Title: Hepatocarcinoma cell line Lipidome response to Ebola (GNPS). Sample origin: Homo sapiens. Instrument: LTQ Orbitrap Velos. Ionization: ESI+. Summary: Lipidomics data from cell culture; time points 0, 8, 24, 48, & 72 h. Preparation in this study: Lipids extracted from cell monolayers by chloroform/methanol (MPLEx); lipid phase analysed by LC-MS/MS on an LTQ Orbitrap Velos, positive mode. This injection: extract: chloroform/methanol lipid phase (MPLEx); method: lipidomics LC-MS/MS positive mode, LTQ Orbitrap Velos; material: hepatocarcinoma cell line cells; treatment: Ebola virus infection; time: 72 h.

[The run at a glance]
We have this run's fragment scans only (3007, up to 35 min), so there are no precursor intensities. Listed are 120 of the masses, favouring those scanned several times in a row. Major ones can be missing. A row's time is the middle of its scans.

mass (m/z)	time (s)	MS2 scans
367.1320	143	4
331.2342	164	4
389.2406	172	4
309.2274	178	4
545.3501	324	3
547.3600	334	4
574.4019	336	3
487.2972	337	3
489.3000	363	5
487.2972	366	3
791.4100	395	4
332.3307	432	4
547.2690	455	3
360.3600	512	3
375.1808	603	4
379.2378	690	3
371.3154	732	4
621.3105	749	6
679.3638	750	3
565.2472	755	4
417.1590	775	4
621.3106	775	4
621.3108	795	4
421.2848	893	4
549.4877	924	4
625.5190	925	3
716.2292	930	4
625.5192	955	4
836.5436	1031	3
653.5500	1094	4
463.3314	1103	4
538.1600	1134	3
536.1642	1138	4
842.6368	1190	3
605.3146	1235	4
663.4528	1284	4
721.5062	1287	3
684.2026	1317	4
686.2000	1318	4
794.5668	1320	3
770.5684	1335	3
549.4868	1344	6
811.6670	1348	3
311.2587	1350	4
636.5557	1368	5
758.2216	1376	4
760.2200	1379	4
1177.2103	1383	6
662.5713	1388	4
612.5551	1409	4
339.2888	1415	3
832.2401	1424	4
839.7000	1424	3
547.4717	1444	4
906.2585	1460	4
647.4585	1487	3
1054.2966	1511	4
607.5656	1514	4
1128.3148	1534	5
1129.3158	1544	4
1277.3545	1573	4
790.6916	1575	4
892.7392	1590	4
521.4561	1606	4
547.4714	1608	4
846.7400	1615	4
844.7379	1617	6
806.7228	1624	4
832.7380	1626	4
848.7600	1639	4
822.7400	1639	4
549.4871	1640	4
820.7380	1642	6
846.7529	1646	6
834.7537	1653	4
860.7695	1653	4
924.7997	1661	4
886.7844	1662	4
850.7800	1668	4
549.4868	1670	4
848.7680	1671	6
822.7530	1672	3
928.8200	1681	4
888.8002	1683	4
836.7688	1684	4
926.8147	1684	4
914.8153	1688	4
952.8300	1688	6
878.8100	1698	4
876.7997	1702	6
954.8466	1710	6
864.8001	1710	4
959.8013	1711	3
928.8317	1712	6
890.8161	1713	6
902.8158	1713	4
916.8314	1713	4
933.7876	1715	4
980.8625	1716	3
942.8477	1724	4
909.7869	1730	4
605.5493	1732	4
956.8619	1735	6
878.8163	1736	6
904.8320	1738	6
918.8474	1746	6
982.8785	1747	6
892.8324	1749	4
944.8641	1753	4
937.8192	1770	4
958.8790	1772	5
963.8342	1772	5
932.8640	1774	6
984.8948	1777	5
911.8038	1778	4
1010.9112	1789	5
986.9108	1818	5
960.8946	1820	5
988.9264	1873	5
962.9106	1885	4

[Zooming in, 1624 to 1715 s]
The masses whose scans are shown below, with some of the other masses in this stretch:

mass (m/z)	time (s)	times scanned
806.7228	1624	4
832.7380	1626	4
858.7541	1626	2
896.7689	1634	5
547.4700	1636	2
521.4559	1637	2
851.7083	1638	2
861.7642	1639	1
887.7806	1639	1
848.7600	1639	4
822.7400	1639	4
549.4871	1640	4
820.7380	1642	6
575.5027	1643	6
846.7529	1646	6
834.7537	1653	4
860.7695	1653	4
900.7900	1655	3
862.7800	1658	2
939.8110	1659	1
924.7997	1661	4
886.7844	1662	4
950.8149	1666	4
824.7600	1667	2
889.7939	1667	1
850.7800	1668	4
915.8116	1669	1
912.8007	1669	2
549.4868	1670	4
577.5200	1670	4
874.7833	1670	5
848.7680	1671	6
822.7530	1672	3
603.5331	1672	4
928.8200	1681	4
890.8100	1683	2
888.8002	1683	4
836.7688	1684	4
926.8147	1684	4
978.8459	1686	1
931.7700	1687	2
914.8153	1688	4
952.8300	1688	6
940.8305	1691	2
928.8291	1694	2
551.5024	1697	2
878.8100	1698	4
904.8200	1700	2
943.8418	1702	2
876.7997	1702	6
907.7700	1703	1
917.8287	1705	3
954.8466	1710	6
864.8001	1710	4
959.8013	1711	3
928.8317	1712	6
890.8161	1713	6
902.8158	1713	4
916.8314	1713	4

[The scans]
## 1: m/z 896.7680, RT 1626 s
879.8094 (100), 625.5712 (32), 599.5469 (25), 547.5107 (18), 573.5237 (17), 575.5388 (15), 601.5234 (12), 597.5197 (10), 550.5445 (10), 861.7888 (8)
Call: Best ion formula, uncertain: C57H102NO6+.

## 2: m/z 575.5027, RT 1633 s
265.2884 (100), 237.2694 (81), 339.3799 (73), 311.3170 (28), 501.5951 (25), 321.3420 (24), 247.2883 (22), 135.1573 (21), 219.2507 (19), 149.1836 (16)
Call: Best ion formula, uncertain: C37H67O4+.

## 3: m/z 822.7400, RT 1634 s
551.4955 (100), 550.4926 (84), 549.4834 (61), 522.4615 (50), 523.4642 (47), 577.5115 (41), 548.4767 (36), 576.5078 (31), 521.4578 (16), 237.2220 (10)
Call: Not annotated.

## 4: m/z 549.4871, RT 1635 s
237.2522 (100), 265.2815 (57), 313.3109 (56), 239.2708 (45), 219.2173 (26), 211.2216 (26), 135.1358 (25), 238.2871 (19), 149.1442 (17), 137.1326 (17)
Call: Best ion formula, uncertain: C35H65O4+. A better scan would help confirm this.

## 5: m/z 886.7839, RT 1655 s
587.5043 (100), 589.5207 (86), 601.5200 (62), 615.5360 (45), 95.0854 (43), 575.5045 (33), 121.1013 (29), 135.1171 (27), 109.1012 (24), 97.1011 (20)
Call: Lipid: TG 53:4 (C56H100O6, [M+NH4]+).
Assigned peaks: 95.0854 C7H11+ | 97.1011 C7H13+ | 109.1012 C8H13+ | 121.1013 C9H13+ | 135.1171 C10H15+ | 575.5045 C37H67O4+ | 587.5043 C38H67O4+ | 589.5207 C38H69O4+ | 601.5200 C39H69O4+ | 615.5360 C40H71O4+

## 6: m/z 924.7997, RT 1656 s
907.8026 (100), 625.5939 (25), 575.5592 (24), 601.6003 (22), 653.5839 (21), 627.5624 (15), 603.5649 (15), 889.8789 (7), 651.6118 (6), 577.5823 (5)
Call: Ion formula C59H106NO6+; adduct and structure open. Class: Glycerolipids.
Assigned peaks: 625.5939 C43H77O2+ | 907.8026 C59H105NO5+•

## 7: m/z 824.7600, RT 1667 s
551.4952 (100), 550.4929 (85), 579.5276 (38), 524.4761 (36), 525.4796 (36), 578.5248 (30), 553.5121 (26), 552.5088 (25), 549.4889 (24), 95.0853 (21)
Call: Best ion formula, uncertain: C51H100NO6+. What was isolated is the M+2 isotope of that ion.

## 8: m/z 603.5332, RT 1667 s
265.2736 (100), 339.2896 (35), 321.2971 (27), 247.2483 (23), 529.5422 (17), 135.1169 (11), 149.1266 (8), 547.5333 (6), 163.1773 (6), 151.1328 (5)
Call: Best ion formula, uncertain: C39H71O4+.

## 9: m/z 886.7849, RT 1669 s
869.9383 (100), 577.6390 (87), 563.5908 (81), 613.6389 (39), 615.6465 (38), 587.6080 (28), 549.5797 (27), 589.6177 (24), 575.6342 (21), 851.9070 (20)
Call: Best ion formula, uncertain: C56H104NO6+.

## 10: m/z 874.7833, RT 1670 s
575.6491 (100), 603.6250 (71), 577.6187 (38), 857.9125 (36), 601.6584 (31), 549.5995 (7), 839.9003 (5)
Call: Best ion formula, uncertain: C55H104NO6+.

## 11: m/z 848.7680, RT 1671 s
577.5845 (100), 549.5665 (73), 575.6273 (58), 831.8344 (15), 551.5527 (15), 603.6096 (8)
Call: Best ion formula, uncertain: C53H102NO6+. A better scan would help confirm this.

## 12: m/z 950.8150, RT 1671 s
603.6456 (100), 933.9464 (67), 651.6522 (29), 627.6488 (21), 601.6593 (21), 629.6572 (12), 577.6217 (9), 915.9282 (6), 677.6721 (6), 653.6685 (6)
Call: Ion formula C61H108NO6+; adduct and structure open. Class: Glycerolipids. A better scan would help confirm this.
Assigned peaks: 603.6456 C42H83O+

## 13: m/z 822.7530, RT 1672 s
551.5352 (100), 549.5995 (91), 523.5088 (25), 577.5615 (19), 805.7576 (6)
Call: Best ion formula, uncertain: C51H100NO6+.

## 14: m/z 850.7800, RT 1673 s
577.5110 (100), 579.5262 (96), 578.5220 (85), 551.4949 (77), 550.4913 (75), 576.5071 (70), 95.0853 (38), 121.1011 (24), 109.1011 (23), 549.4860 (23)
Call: Best ion formula, uncertain: C53H102NO6+. What was isolated is the M+2 isotope of that ion.

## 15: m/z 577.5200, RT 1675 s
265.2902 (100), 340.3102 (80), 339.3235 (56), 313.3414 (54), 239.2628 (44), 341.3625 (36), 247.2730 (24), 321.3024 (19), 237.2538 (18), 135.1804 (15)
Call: Ion formula C37H69O4+; adduct and structure open. A better scan would help confirm this.

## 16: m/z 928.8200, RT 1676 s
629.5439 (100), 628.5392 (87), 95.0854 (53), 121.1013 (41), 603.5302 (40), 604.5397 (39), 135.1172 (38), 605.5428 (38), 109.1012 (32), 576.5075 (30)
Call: Best ion formula, uncertain: C59H108NO6+. What was isolated is the M+2 isotope of that ion.

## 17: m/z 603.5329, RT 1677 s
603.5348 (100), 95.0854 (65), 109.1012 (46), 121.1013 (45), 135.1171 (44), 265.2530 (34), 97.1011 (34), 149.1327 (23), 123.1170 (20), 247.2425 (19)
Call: Ion formula C39H71O4+; adduct and structure open. Class: Glycerolipids.
Assigned peaks: 95.0854 C7H11+ | 97.1011 C7H13+ | 109.1012 C8H13+ | 121.1013 C9H13+ | 123.1170 C9H15+ | 135.1171 C10H15+ | 149.1327 C11H17+ | 247.2425 C18H31+ | 265.2530 C18H33O+ | 603.5348 precursor

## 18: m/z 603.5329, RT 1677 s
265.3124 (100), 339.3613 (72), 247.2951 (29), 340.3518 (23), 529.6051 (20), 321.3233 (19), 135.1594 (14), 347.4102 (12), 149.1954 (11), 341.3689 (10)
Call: Ion formula C39H71O4+; adduct and structure open. A better scan would help confirm this.

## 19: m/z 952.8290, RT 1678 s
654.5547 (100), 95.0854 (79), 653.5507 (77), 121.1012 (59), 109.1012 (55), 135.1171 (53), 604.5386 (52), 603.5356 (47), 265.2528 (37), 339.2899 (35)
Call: [M+NH4]+ of TG 58:6, C61H106O6 (rule-based lipid annotation).
Assigned peaks: 95.0854 C7H11+ | 109.1012 C8H13+ | 121.1012 C9H13+ | 135.1171 C10H15+ | 265.2528 C18H33O+ | 339.2899 C21H39O3+ | 603.5356 C39H71O4+ | 653.5507 C43H73O4+

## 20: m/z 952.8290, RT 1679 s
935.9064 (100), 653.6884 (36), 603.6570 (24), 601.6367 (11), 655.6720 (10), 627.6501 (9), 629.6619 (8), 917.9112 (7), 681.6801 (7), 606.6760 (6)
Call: Best ion formula, uncertain: C61H110NO6+. A better scan would help confirm this. Much of the strong signal is not assigned to this ion.

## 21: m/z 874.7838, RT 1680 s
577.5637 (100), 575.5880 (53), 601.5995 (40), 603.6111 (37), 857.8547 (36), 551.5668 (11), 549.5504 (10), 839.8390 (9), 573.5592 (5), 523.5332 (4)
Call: Best ion formula, uncertain: C55H104NO6+.

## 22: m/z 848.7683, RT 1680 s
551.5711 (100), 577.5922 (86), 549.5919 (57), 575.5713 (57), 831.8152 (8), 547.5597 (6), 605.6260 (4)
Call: Ion formula C53H102NO6+; adduct and structure open. A better scan would help confirm this.

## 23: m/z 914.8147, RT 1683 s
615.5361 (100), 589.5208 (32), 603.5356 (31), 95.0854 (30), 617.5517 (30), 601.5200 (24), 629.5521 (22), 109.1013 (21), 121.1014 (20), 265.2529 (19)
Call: triacylglycerol; TG 55:4; C58H104O6; [M+NH4]+.
Assigned peaks: 95.0854 C7H11+ | 109.1013 C8H13+ | 121.1014 C9H13+ | 265.2529 C18H33O+ | 589.5208 C38H69O4+ | 601.5200 C39H69O4+ | 603.5356 C39H71O4+ | 615.5361 C40H71O4+ | 617.5517 C40H73O4+ | 629.5521 C41H73O4+

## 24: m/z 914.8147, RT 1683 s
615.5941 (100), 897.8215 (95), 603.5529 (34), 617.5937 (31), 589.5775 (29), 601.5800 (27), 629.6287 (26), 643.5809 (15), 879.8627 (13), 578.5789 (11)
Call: Best ion formula, uncertain: C58H108NO6+.

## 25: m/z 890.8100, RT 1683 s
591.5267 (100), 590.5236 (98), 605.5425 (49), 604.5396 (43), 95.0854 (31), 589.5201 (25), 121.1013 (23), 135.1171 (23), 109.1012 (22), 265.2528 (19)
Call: Best ion formula, uncertain: C56H106NO6+. What was isolated is the M+2 isotope of that ion.

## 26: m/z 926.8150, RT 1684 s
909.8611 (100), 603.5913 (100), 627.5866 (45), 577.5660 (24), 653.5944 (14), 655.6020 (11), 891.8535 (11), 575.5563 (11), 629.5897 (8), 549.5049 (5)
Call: Best ion formula, uncertain: C59H108NO6+.

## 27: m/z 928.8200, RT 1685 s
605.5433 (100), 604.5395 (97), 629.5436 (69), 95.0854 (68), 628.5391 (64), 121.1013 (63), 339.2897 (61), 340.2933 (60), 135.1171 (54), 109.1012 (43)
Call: Best ion formula, uncertain: C59H108NO6+. What was isolated is the M+2 isotope of that ion.

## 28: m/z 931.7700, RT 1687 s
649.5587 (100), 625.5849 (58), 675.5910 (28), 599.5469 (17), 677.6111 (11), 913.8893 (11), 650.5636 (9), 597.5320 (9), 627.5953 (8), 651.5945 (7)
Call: Ion C59H104NaO6+, likely [M+Na]+ of C59H104O6; structure open. Class: Glycerolipids. A better scan would help confirm this.
Assigned peaks: 627.5953 C39H79O5+ | 649.5587 C44H73O3+ | 651.5945 C41H79O5+ | 677.6111 C43H81O5+

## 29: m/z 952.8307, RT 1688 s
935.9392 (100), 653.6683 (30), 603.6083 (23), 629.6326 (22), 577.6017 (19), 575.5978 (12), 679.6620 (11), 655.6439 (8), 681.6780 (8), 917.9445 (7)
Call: Best ion formula, uncertain: C61H110NO6+.

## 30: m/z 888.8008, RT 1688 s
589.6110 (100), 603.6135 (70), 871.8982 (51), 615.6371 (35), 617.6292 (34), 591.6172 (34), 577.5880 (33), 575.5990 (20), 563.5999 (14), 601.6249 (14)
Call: Best ion formula, uncertain: C56H106NO6+.

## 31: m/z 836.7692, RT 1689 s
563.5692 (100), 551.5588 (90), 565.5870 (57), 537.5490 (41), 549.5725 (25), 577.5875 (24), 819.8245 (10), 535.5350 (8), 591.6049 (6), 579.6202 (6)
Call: Ion formula C52H102NO6+; adduct and structure open. A better scan would help confirm this.

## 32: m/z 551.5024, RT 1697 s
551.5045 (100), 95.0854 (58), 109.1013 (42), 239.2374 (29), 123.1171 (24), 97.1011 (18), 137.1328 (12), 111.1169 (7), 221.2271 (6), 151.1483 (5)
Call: Ion formula C35H67O4+; adduct and structure open. Class: Glycerolipids.
Assigned peaks: 95.0854 C7H11+ | 97.1011 C7H13+ | 109.1013 C8H13+ | 111.1169 C8H15+ | 123.1171 C9H15+ | 137.1328 C10H17+ | 151.1483 C11H19+ | 221.2271 C16H29+ | 239.2374 C16H31O+ | 551.5045 precursor

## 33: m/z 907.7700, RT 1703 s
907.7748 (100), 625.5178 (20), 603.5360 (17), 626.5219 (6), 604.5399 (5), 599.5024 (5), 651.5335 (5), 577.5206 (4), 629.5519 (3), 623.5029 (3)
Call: Ion C57H104NaO6+, likely [M+Na]+ of C57H104O6; structure open. Class: Glycerolipids.
Assigned peaks: 577.5206 C37H69O4+ | 603.5360 C39H71O4+ | 623.5029 C39H68NaO4+ | 629.5519 C41H73O4+ | 651.5335 C41H72NaO4+ | 907.7748 precursor

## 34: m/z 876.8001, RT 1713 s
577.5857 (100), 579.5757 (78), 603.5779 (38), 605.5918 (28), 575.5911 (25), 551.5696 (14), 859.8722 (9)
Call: Ion formula C55H106NO6+; adduct and structure open. A better scan would help confirm this.

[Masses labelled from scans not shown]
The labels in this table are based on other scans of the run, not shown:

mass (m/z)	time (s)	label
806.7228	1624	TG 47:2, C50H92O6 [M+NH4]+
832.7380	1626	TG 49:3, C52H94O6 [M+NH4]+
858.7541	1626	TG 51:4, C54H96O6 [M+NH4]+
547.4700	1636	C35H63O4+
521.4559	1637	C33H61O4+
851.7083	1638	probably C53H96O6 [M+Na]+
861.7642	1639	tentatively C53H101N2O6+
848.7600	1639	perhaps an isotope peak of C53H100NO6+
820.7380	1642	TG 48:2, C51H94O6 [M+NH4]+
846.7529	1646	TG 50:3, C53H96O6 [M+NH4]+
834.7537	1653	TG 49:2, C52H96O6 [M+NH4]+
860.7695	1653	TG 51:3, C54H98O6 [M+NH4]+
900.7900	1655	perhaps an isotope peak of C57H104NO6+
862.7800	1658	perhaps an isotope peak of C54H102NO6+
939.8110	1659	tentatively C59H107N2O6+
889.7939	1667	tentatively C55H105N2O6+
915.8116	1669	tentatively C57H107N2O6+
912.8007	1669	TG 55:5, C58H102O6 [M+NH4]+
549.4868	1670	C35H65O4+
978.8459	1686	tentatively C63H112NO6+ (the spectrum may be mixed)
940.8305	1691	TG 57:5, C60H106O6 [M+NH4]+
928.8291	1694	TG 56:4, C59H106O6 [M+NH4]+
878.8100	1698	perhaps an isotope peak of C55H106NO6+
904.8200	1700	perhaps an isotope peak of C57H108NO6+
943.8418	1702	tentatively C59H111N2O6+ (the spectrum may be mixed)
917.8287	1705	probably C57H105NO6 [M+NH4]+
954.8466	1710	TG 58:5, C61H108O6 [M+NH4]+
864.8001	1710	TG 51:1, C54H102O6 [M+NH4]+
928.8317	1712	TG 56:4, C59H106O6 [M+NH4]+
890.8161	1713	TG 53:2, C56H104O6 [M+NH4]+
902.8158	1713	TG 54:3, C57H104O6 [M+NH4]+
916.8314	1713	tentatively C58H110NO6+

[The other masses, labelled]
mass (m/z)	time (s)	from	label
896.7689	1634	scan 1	tentatively C57H102NO6+
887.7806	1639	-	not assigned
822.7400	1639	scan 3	not assigned
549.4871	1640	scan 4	tentatively C35H65O4+
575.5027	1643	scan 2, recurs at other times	tentatively C37H67O4+ (perhaps background, or a peak's tail)
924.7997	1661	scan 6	C59H106NO6+
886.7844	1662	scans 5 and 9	TG 53:4, C56H100O6 [M+NH4]+
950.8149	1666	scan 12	probably C61H108NO6+
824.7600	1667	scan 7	perhaps an isotope peak of C51H100NO6+
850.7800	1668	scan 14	perhaps an isotope peak of C53H102NO6+
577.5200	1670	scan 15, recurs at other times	probably C37H69O4+ (perhaps background, or a peak's tail)
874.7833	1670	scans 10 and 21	tentatively C55H104NO6+
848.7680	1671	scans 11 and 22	tentatively C53H102NO6+
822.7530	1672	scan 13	tentatively C51H100NO6+
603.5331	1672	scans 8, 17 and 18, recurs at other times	tentatively C39H71O4+ (perhaps background, or a peak's tail)
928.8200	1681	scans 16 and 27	perhaps an isotope peak of C59H108NO6+
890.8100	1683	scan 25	perhaps an isotope peak of C56H106NO6+
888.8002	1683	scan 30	tentatively C56H106NO6+
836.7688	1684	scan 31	probably C52H102NO6+
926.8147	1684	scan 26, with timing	probably [M+NH4]+ of the molecule that gives 931.7700 (C59H104O6)
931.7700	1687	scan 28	probably C59H104O6 [M+Na]+
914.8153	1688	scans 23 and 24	TG 55:4, C58H104O6 [M+NH4]+
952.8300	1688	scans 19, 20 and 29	TG 58:6, C61H106O6 [M+NH4]+
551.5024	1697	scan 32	C35H67O4+
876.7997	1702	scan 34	probably C55H106NO6+
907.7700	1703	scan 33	probably C57H104O6 [M+Na]+
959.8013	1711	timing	probably [M+Na]+ of the molecule that gives 954.8466 (TG 58:5)

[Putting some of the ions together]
- At 1687 s, 2 masses probably come from one molecule, C59H104O6: 931.7700 [M+Na]+ and 926.8147 [M+NH4]+.
- At 1710 s, 2 masses probably come from one molecule, TG 58:5 (C61H108O6): 954.8466 [M+NH4]+ and 959.8013 [M+Na]+.